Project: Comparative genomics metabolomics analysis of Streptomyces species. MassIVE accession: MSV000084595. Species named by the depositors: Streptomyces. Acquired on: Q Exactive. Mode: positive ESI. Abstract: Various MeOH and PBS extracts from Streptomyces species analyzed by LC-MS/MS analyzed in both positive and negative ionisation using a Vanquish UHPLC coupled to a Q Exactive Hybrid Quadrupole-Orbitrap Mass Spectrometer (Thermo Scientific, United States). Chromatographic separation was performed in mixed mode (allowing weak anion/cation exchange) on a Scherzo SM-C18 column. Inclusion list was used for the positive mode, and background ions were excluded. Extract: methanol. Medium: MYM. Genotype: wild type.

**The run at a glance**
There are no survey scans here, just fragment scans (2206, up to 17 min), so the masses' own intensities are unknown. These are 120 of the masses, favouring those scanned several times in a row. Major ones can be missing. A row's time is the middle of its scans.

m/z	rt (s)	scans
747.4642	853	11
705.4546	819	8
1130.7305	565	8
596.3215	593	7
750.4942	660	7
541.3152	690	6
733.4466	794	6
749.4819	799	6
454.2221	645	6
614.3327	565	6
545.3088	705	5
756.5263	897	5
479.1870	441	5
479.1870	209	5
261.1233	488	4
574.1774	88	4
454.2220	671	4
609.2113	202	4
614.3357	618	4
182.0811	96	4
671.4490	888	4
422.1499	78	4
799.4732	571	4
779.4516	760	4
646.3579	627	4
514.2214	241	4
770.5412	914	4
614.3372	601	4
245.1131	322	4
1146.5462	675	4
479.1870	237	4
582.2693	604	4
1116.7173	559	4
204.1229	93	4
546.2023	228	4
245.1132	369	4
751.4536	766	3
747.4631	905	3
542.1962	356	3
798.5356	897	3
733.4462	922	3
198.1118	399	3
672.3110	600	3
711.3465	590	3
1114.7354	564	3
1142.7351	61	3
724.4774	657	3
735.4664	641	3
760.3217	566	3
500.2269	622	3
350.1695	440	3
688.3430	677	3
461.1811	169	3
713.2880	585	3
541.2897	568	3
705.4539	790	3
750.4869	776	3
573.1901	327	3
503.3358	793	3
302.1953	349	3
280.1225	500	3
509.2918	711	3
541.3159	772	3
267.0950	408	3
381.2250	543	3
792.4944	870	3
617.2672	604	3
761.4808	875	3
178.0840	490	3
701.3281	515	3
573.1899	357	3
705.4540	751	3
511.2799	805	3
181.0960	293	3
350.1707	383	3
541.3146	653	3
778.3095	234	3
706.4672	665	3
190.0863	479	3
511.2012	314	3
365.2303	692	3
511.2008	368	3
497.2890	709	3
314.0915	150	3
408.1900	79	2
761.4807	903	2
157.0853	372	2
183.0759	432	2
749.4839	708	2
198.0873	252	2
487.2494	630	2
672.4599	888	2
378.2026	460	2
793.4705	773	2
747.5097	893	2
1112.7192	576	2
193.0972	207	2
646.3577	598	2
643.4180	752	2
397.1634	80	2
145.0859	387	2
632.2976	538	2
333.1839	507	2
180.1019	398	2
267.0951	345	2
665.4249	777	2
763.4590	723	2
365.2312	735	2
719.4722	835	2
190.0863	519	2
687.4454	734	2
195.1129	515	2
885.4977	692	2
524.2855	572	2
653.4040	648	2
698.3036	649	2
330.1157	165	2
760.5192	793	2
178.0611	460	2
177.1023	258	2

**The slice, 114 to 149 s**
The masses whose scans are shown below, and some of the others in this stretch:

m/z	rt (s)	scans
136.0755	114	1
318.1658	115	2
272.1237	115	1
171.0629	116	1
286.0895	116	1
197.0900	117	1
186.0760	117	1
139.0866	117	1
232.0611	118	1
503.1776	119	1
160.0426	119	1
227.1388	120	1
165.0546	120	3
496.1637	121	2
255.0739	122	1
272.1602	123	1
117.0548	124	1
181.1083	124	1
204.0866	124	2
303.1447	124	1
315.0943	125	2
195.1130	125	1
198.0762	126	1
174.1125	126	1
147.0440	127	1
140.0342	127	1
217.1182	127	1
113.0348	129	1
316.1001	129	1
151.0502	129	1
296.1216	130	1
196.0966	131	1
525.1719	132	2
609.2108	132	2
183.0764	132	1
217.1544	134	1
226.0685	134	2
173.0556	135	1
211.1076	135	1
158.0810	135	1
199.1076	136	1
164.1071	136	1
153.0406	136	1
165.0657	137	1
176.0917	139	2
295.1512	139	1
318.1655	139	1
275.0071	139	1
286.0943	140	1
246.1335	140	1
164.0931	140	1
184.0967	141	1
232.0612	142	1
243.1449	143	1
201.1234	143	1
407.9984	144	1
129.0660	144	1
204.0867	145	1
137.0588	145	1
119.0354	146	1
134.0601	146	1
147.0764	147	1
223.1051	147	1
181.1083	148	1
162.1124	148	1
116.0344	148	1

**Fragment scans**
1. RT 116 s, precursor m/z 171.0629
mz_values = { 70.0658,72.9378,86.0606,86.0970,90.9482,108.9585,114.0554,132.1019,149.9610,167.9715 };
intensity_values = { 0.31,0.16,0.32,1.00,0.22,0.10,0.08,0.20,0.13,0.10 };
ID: By mass alone: 114.0554 C5H8NO2+. No formula scored well. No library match.

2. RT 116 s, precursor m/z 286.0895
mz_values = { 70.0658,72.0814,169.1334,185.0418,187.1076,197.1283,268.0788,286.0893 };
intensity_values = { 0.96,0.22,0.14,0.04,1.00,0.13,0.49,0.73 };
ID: Ion C10H17NNaO7+, likely [M+Na]+ of C10H17NO7; structure open. Another ion of the same compound would help confirm this.
Annotated peaks: m/z 70.0658 C4H8N+; m/z 72.0814 C4H10N+; m/z 185.0418 C6H10NaO5+; m/z 268.0788 C10H15NNaO6+ (loss of H2O); m/z 286.0893 precursor

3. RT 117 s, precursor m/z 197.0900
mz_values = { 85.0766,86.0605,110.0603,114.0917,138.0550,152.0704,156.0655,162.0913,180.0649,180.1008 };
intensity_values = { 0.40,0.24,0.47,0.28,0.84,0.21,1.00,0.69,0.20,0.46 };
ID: By mass alone: 152.0704 C8H10NO2+, 114.0917 C6H12NO+, 86.0605 C4H8NO+, 85.0766 C4H9N2+. No formula scored well. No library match.

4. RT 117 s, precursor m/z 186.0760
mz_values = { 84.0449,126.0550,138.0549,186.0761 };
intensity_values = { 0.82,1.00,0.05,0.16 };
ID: Ion formula C8H12NO4+; adduct and structure open.
Annotated peaks: m/z 84.0449 C4H6NO+; m/z 126.0550 C6H8NO2+ (loss of C2H4O2); m/z 138.0549 C7H8NO2+ (loss of CH4O2); m/z 186.0761 precursor

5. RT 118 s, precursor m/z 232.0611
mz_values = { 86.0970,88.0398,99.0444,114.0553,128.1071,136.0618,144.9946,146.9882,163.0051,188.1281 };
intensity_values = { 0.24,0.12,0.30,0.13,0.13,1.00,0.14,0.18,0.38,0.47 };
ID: Tentative composition C7H15NNaO4S+.
Annotated peaks: m/z 86.0970 C5H12N+; m/z 88.0398 C3H6NO2+; m/z 99.0444 C5H7O2+; m/z 114.0553 C5H8NO2+; m/z 128.1071 C7H14NO+; m/z 144.9946 C5H5O3S+; m/z 163.0051 C5H7O4S+

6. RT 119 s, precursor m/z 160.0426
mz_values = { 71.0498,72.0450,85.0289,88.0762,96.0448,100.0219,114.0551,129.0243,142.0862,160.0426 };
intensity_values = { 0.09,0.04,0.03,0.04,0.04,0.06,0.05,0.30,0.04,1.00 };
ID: Ion C6H10NO2S+, likely [M+H]+ of C6H9NO2S; structure open.
Annotated peaks: m/z 71.0498 C4H7O+ (loss of C2H3NOS); m/z 72.0450 C3H6NO+ (loss of C3H4OS); m/z 85.0289 C4H5O2+ (loss of C2H5NS); m/z 88.0762 C4H10NO+ (loss of C2OS); m/z 96.0448 C5H6NO+ (loss of CH4OS); m/z 100.0219 C4H6NS+ (loss of C2H4O2); m/z 114.0551 C5H8NO2+ (loss of CH2S); m/z 160.0426 precursor

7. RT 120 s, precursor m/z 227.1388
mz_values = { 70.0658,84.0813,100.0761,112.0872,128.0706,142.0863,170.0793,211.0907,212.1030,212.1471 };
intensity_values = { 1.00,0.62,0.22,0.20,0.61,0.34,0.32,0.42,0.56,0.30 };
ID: Ion C11H19N2O3+, likely [M+H]+ of C11H18N2O3; structure open. Class: Carboxylic acids and derivatives.
Annotated peaks: m/z 70.0658 C4H8N+; m/z 84.0813 C5H10N+; m/z 100.0761 C5H10NO+; m/z 128.0706 C6H10NO2+ (loss of C5H9NO); m/z 142.0863 C7H12NO2+ (loss of C4H7NO)

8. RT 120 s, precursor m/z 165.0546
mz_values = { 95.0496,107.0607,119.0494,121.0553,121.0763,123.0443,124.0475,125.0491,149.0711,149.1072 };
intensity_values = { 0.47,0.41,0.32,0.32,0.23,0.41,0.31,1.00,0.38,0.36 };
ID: Ion formula C9H9O3+; adduct and structure open. Some main peaks are unassigned, so the spectrum may be mixed.

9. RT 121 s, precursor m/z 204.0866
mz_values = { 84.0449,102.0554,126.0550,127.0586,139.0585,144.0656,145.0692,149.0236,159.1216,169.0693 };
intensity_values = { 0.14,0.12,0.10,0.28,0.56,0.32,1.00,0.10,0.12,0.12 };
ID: Ion C8H14NO5+, likely [M+H]+ of C8H13NO5; structure open. Some main peaks are unassigned, so the spectrum may be mixed.

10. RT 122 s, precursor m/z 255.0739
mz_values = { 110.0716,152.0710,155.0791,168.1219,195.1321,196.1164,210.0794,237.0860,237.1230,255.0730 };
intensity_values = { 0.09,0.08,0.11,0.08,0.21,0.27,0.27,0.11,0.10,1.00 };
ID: By mass alone: 152.0710 C8H10NO2+, 110.0716 C5H8N3+. Commonly read as 110.0716 (histidine immonium), though other structures fit. No formula scored well. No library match.

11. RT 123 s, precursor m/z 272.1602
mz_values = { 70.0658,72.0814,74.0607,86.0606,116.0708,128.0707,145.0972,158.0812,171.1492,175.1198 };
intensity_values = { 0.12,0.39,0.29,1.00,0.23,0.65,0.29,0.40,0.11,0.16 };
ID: Tentative composition C12H22N3O4+.
Annotated peaks: m/z 70.0658 C4H8N+; m/z 72.0814 C4H10N+; m/z 74.0607 C3H8NO+; m/z 86.0606 C4H8NO+; m/z 116.0708 C5H10NO2+; m/z 128.0707 C6H10NO2+; m/z 145.0972 C6H13N2O2+; m/z 158.0812 C7H12NO3+; m/z 171.1492 C9H19N2O+

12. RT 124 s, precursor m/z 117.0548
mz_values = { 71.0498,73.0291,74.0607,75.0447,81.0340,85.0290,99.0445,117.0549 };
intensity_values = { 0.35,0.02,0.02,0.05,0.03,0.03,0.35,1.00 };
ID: Ion C5H9O3+, likely [M+H]+ of C5H8O3; structure open.
Annotated peaks: m/z 71.0498 C4H7O+ (loss of CH2O2); m/z 73.0291 C3H5O2+ (loss of C2H4O); m/z 75.0447 C3H7O2+ (loss of C2H2O); m/z 81.0340 C5H5O+ (loss of 2 H2O); m/z 85.0290 C4H5O2+ (loss of CH4O); m/z 99.0445 C5H7O2+ (loss of H2O); m/z 117.0549 precursor

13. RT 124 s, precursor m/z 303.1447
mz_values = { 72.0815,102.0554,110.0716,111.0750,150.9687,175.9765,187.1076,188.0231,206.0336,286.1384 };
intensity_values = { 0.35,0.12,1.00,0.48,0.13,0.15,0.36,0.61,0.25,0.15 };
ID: By mass alone: 110.0716 C5H8N3+, 102.0554 C4H8NO2+. Commonly read as 110.0716 (histidine immonium), though other structures fit. No formula scored well. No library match.

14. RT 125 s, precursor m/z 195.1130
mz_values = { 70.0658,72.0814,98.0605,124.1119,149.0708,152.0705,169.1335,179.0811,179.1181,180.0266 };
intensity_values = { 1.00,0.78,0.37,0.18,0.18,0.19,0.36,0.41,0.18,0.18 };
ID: Ion C10H15N2O2+, likely [M+H]+ of C10H14N2O2; structure open.
Annotated peaks: m/z 70.0658 C4H8N+; m/z 72.0814 C4H10N+; m/z 98.0605 C5H8NO+ (loss of C5H7NO); m/z 124.1119 C8H14N+ (loss of C2HNO2); m/z 149.0708 C8H9N2O+ (loss of C2H6O); m/z 152.0705 C8H10NO2+ (loss of C2H5N); m/z 179.0811 C9H11N2O2+ (loss of CH4)

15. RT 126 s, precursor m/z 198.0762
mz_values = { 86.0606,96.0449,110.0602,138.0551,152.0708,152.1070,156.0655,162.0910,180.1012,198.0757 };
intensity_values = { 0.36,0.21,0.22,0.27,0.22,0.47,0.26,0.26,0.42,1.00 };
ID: Tentative composition C9H12NO4+.
Annotated peaks: m/z 86.0606 C4H8NO+; m/z 96.0449 C5H6NO+; m/z 110.0602 C6H8NO+ (loss of C3H4O3); m/z 138.0551 C7H8NO2+ (loss of C2H4O2); m/z 152.0708 C8H10NO2+ (loss of CH2O2); m/z 156.0655 C7H10NO3+ (loss of C2H2O); m/z 198.0757 precursor

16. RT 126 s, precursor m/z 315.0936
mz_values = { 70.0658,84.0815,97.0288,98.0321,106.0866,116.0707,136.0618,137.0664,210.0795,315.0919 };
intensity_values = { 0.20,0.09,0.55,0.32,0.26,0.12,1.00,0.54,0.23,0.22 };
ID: By mass alone: 136.0618 C5H6N5+, 116.0707 C5H10NO2+, 106.0866 C4H12NO2+, 97.0288 C5H5O2+. Commonly read as 136.0618 (protonated adenine), though other structures fit. No formula scored well. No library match.

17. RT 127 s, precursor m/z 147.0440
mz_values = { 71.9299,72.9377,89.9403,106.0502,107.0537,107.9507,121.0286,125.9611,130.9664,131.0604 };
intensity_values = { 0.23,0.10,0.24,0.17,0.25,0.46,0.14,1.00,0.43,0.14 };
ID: Ion formula C9H7O2+; adduct and structure open. This scan alone may not settle the call. Some main peaks are unassigned, so the spectrum may be mixed.

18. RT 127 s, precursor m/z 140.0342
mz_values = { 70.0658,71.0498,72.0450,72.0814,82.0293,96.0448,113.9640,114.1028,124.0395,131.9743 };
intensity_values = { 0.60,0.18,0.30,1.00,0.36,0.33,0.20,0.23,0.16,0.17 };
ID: Tentative composition C6H6NO3+. Some main peaks are unassigned, so the spectrum may be mixed.

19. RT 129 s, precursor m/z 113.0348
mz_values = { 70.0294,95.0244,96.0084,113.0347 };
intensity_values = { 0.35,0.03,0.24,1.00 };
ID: [M+H]+ of C4H4N2O2, probably Uracil, O=c1cc[nH]c(=O)[nH]1. Class: Diazines.
Annotated peaks: m/z 70.0294 C3H4NO+ (loss of HNCO); m/z 95.0244 C4H3N2O+ (loss of H2O); m/z 96.0084 C4H2NO2+ (loss of NH3); m/z 113.0347 precursor
Candidates for C4H4N2O2 [M+H]+, with the chance of each: Uracil, O=c1cc[nH]c(=O)[nH]1 0.80; not listed 0.20

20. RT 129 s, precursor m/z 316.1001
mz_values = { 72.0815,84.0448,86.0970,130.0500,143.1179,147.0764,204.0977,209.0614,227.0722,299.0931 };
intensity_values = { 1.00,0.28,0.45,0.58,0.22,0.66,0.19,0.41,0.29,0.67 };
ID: Tentative composition C11H19NNaO8+.

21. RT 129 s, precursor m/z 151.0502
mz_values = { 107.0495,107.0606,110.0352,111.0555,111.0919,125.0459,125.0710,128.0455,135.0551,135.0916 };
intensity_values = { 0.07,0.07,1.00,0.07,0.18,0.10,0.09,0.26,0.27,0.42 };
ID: Ion formula C7H7N2O2+; adduct and structure open. This scan alone may not settle the call.

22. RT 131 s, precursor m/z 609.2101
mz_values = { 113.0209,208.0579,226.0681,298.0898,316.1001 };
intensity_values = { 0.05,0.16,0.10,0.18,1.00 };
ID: Candidate ion formulas, none certain: C22H38N2NaO16+, score 0.32. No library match.

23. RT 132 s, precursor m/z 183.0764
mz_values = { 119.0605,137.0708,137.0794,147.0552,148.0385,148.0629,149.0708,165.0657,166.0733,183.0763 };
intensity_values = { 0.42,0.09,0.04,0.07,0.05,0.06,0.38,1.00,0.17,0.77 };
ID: Ion C8H11N2O3+, likely [M+H]+ of C8H10N2O3; structure open.
Annotated peaks: m/z 119.0605 C7H7N2+ (loss of CH2O2 + H2O); m/z 137.0708 C7H9N2O+ (loss of CH2O2); m/z 147.0552 C8H7N2O+ (loss of 2 H2O); m/z 148.0385 C8H6NO2+ (loss of H2O + NH3); m/z 165.0657 C8H9N2O2+ (loss of H2O); m/z 166.0733 C8H10N2O2+•; m/z 183.0763 precursor
Candidates for C8H10N2O3 [M+H]+, with the chance of each: Cc1ncc(CO)c(C=NO)c1O 0.39; Cc1c(CO)cnc(C=NO)c1O 0.08; not listed 0.53

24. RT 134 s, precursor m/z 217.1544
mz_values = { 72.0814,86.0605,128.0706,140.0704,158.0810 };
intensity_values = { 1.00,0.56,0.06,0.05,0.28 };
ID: Ion C10H21N2O3+, likely [M+H]+ of C10H20N2O3; structure open.
Annotated peaks: m/z 72.0814 C4H10N+; m/z 86.0605 C4H8NO+; m/z 128.0706 C6H10NO2+ (loss of C4H11NO); m/z 140.0704 C7H10NO2+; m/z 158.0810 C7H12NO3+ (loss of C3H9N)

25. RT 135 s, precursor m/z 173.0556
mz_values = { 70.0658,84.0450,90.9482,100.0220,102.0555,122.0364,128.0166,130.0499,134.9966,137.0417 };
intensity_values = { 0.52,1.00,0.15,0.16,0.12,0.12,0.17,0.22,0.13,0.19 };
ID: Ion C6H9N2O4+, likely [M+H]+ of C6H8N2O4; structure open.
Annotated peaks: m/z 70.0658 C4H8N+; m/z 84.0450 C4H6NO+ (loss of C2H3NO3); m/z 102.0555 C4H8NO2+ (loss of C2HNO2); m/z 130.0499 C5H8NO3+ (loss of HNCO)

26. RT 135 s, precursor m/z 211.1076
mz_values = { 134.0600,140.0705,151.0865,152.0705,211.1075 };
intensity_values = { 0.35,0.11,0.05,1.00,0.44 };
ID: [M+H]+ of C10H14N2O3; best candidate, uncertain: CC(=O)NCc1c(CO)cnc(C)c1O.
Annotated peaks: m/z 134.0600 C8H8NO+ (loss of C2H7NO2); m/z 140.0705 C7H10NO2+ (loss of C3H5NO); m/z 151.0865 C8H11N2O+ (loss of C2H4O2); m/z 152.0705 C8H10NO2+ (loss of C2H5NO); m/z 211.1075 precursor
Candidates for C10H14N2O3 [M+H]+, with the chance of each: CC(=O)NCc1c(CO)cnc(C)c1O 0.51; CC(=O)NCc1c(C)cc(C)n(O)c1=O 0.04; CC(=O)OCc1cnc(C)c(O)c1CN 0.04; not listed 0.41

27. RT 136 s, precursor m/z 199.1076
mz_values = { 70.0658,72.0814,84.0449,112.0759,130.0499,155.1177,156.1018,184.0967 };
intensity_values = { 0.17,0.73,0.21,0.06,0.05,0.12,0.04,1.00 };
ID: Ion formula C9H15N2O3+; adduct and structure open.
Annotated peaks: m/z 70.0658 C4H8N+; m/z 72.0814 C4H10N+; m/z 84.0449 C4H6NO+; m/z 112.0759 C6H10NO+ (loss of C3H5NO2); m/z 130.0499 C5H8NO3+ (loss of C4H7N); m/z 155.1177 C8H15N2O+ (loss of CO2); m/z 156.1018 C8H14NO2+ (loss of HNCO)

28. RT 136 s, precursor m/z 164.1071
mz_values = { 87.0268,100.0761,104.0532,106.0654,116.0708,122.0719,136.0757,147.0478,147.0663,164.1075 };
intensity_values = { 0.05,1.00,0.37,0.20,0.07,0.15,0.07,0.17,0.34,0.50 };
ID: Ion C10H14NO+, likely [M+H]+ of C10H13NO; structure open. Class: Benzene and substituted derivatives. This scan alone may not settle the call.
Annotated peaks: m/z 100.0761 C5H10NO+ (loss of C5H4); m/z 106.0654 C7H8N+ (loss of C3H6O); m/z 122.0719 C8H10O+•; m/z 136.0757 C8H10NO+ (loss of C2H4); m/z 164.1075 precursor
Candidates for C10H13NO [M+H]+, with the chance of each: N-(2,4-Dimethylphenyl)acetamide, CC(=O)Nc1ccc(C)cc1C 0.28; N-(2,6-Dimethylphenyl)acetamide, CC(=O)Nc1c(C)cccc1C 0.04; not listed 0.68

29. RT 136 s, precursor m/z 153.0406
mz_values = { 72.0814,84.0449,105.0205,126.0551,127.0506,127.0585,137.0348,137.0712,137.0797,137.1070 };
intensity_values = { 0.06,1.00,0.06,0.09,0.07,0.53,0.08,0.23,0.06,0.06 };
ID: Tentative composition C5H5N4O2+. This scan alone may not settle the call. Some main peaks are unassigned, so the spectrum may be mixed.

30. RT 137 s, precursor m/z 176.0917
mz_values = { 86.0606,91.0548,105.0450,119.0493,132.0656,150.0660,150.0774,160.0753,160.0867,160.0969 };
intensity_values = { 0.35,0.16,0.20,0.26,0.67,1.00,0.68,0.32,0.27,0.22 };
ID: Ion C7H14NO4+, likely [M+H]+ of C7H13NO4; structure open.

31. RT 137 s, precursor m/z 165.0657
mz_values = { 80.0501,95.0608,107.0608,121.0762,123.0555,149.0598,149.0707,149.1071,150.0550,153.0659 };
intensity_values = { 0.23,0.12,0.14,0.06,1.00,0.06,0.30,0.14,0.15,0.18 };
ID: [M+H]+ of C8H8N2O2; a weak lead is N-acetylpyridine-4-carboxamide, CC(=O)NC(=O)c1ccncc1 or something close to it.
Annotated peaks: m/z 80.0501 C5H6N+ (loss of C3H3NO2); m/z 95.0608 C5H7N2+ (loss of C3H2O2); m/z 107.0608 C6H7N2+ (loss of C2H2O2); m/z 121.0762 C7H9N2+ (loss of CO2); m/z 123.0555 C6H7N2O+ (loss of C2H2O)
Candidates for C8H8N2O2 [M+H]+, with the chance of each: N-acetylpyridine-4-carboxamide, CC(=O)NC(=O)c1ccncc1 0.26; N-acetylpyridine-3-carboxamide, CC(=O)NC(=O)c1cccnc1 0.07; not listed 0.67

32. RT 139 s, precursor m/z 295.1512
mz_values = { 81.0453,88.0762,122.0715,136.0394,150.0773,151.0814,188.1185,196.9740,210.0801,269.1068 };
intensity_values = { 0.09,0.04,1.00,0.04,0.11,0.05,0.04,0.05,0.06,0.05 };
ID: By mass alone: 150.0773 C6H8N5+, 122.0715 C6H8N3+, 81.0453 C4H5N2+. Candidate ion formulas, none certain: C12H19N6O3+, score 0.28. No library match.

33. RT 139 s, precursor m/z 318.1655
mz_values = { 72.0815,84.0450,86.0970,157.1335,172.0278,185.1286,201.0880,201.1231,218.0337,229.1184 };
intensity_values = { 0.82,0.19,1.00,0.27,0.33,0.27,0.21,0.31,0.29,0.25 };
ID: Ion C13H24N3O6+, likely [M+H]+ of C13H23N3O6; structure open. This scan alone may not settle the call.
Annotated peaks: m/z 72.0815 C4H10N+; m/z 84.0450 C4H6NO+; m/z 86.0970 C5H12N+; m/z 157.1335 C8H17N2O+; m/z 185.1286 C9H17N2O2+; m/z 201.0880 C8H13N2O4+; m/z 201.1231 C9H17N2O3+; m/z 229.1184 C10H17N2O4+ (loss of C3H7NO2)

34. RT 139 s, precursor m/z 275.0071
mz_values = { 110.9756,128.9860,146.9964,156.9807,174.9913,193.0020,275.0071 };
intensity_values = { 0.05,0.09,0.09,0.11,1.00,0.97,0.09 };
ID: Likely metal adduct ion.

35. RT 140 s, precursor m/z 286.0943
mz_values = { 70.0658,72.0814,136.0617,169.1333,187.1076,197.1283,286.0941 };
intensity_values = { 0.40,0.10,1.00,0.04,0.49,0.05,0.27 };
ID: By mass alone: 136.0617 C5H6N5+, 72.0814 C4H10N+, 70.0658 C4H8N+. Commonly read as 136.0617 (protonated adenine), 70.0658 (proline immonium), though other structures fit. No formula scored well. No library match.

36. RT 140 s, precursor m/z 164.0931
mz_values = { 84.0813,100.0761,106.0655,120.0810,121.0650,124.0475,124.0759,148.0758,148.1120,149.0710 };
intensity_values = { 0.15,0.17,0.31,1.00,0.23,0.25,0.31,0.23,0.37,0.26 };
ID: Ion formula C7H10N5+; adduct and structure open. This scan alone may not settle the call. Some main peaks are unassigned, so the spectrum may be mixed.

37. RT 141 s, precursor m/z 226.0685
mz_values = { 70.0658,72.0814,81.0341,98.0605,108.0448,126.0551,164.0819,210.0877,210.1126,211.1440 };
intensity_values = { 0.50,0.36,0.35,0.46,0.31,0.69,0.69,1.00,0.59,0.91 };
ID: Ion C8H13NNaO5+, likely [M+Na]+ of C8H13NO5; structure open. Another ion of the same compound would help confirm this.
Annotated peaks: m/z 70.0658 C4H8N+; m/z 72.0814 C4H10N+; m/z 81.0341 C5H5O+; m/z 98.0605 C5H8NO+; m/z 108.0448 C6H6NO+; m/z 126.0551 C6H8NO2+

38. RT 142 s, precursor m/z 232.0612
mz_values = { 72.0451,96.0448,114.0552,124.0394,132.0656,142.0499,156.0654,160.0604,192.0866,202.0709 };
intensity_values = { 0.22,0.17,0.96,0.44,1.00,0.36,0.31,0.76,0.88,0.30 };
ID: [M+Na]+ of C7H15NO4S, probably 3[N-Morpholino]propane sulfonic acid, O=S(=O)(O)CCCN1CCOCC1. This scan alone may not settle the call.
Annotated peaks: m/z 72.0451 C3H6NO+; m/z 96.0448 C5H6NO+; m/z 114.0552 C5H8NO2+; m/z 124.0394 C6H6NO2+; m/z 132.0656 C5H10NO3+ (loss of C2H5NaOS); m/z 142.0499 C6H8NO3+; m/z 156.0654 C7H10NO3+; m/z 160.0604 C6H10NO4+
Candidates for C7H15NO4S [M+Na]+, with the chance of each: 3[N-Morpholino]propane sulfonic acid, O=S(=O)(O)CCCN1CCOCC1 0.90; not listed 0.10

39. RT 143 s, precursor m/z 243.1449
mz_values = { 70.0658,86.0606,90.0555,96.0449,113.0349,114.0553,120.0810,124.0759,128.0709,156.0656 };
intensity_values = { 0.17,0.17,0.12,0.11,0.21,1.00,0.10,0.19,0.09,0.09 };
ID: Tentative composition C10H19N4O3+. This scan alone may not settle the call.
Annotated peaks: m/z 70.0658 C4H8N+; m/z 86.0606 C4H8NO+; m/z 90.0555 C3H8NO2+; m/z 96.0449 C5H6NO+; m/z 113.0349 C4H5N2O2+; m/z 114.0553 C5H8NO2+; m/z 120.0810 C8H10N+; m/z 124.0759 C7H10NO+; m/z 128.0709 C6H10NO2+; m/z 156.0656 C7H10NO3+ (loss of C3H9N3)

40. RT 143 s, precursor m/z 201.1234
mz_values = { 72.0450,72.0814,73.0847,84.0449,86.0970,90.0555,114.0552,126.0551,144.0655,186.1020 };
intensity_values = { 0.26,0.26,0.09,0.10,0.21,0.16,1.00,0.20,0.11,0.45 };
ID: Tentative composition C9H17N2O3+.
Annotated peaks: m/z 72.0450 C3H6NO+; m/z 72.0814 C4H10N+; m/z 84.0449 C4H6NO+; m/z 86.0970 C5H12N+; m/z 90.0555 C3H8NO2+; m/z 114.0552 C5H8NO2+ (loss of C4H9NO); m/z 126.0551 C6H8NO2+ (loss of C3H9NO); m/z 144.0655 C6H10NO3+ (loss of C3H7N)

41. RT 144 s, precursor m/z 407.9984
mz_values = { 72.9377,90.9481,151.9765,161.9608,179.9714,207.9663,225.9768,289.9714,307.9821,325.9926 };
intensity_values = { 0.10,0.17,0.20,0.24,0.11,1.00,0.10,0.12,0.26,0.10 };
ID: Likely inorganic or metal-containing ion.

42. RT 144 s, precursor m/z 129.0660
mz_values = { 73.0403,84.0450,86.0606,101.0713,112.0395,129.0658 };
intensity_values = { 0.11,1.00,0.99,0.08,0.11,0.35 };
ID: Ion formula C5H9N2O2+; adduct and structure open.
Annotated peaks: m/z 73.0403 C2H5N2O+ (loss of C3H4O); m/z 84.0450 C4H6NO+ (loss of CH3NO); m/z 86.0606 C4H8NO+ (loss of HNCO); m/z 101.0713 C4H9N2O+ (loss of CO); m/z 112.0395 C5H6NO2+ (loss of NH3); m/z 129.0658 precursor

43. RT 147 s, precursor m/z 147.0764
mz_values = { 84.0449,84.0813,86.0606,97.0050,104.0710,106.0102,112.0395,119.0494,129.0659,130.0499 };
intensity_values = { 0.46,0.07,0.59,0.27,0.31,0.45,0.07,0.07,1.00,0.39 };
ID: [M+H]+ of C5H10N2O3, probably beta-Ureidoisobutyric acid, CC(CNC(N)=O)C(=O)O. Class: Carboxylic acids and derivatives.
Annotated peaks: m/z 84.0449 C4H6NO+ (loss of CH5NO2); m/z 86.0606 C4H8NO+ (loss of CH3NO2); m/z 104.0710 C4H10NO2+ (loss of HNCO); m/z 112.0395 C5H6NO2+ (loss of H2O + NH3); m/z 129.0659 C5H9N2O2+ (loss of H2O); m/z 130.0499 C5H8NO3+ (loss of NH3)
Candidates for C5H10N2O3 [M+H]+, with the chance of each: beta-Ureidoisobutyric acid, CC(CNC(N)=O)C(=O)O 0.79; not listed 0.21

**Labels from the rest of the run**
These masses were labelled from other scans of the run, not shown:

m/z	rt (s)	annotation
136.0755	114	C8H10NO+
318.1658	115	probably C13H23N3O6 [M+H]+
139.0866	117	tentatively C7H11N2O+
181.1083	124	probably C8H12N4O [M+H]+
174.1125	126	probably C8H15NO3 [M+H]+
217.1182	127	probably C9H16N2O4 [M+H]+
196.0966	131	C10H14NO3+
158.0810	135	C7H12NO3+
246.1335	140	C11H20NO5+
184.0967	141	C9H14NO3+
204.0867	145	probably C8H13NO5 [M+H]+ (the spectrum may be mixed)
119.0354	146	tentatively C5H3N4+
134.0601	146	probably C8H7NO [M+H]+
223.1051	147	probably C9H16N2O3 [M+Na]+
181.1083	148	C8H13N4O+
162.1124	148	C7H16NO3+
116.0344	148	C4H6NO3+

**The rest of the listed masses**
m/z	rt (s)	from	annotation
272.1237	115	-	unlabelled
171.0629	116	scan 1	unlabelled
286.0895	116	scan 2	probably C10H17NO7 [M+Na]+
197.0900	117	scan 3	unlabelled
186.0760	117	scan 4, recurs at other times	C8H12NO4+ (perhaps background, or a peak's tail)
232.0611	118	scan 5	tentatively C7H15NNaO4S+
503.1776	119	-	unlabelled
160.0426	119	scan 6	probably C6H9NO2S [M+H]+
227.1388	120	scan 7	probably C11H18N2O3 [M+H]+
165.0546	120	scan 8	probably C9H9O3+ (the spectrum may be mixed)
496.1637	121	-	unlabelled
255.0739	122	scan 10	unlabelled
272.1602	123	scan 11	tentatively C12H22N3O4+
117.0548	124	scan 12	probably C5H8O3 [M+H]+
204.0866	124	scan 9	probably C8H13NO5 [M+H]+ (the spectrum may be mixed)
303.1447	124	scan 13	unlabelled
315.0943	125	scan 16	unlabelled
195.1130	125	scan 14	probably C10H14N2O2 [M+H]+
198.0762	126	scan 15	tentatively C9H12NO4+
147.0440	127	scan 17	probably C9H7O2+ (the spectrum may be mixed)
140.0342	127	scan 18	tentatively C6H6NO3+ (the spectrum may be mixed)
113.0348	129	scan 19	likely Uracil, C4H4N2O2 [M+H]+
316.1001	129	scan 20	tentatively C11H19NNaO8+
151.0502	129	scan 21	probably C7H7N2O2+
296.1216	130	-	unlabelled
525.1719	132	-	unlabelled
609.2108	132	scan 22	unlabelled
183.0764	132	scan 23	probably C8H10N2O3 [M+H]+
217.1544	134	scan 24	probably C10H20N2O3 [M+H]+
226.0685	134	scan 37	probably C8H13NO5 [M+Na]+
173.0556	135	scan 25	probably C6H8N2O4 [M+H]+
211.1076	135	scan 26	tentatively CC(=O)NCc1c(CO)cnc(C)c1O, C10H14N2O3 [M+H]+
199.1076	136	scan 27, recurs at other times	C9H15N2O3+ (perhaps background, or a peak's tail)
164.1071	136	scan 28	probably C10H13NO [M+H]+
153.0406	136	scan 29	tentatively C5H5N4O2+ (the spectrum may be mixed)
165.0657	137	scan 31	tentatively N-acetylpyridine-4-carboxamide or an isomer, C8H8N2O2 [M+H]+
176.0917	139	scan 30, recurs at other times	probably C7H13NO4 [M+H]+ (perhaps background, or a peak's tail)
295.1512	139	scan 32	unlabelled
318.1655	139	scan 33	probably C13H23N3O6 [M+H]+
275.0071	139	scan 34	probably a metal adduct ion
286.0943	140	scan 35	unlabelled
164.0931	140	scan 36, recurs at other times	probably C7H10N5+ (the spectrum may be mixed) (perhaps background, or a peak's tail)
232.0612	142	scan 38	likely 3[N-Morpholino]propane sulfonic acid, C7H15NO4S [M+Na]+, usually a lab contaminant
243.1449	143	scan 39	tentatively C10H19N4O3+
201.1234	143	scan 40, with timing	probably [M+H]+ of the molecule that gives 223.1051 (C9H16N2O3)
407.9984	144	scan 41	probably an inorganic or metal-containing ion
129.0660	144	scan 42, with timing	probably [M+H-H2O]+ of the molecule that gives 147.0764 (likely beta-Ureidoisobutyric acid)
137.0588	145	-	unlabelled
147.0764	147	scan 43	likely beta-Ureidoisobutyric acid, C5H10N2O3 [M+H]+

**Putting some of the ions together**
- At 147 s, 2 masses probably come from one molecule, likely beta-Ureidoisobutyric acid (C5H10N2O3): 147.0764 [M+H]+ and 129.0660 [M+H-H2O]+.
- At 147 s, 2 masses probably come from one molecule, C9H16N2O3: 223.1051 [M+Na]+ and 201.1234 [M+H]+.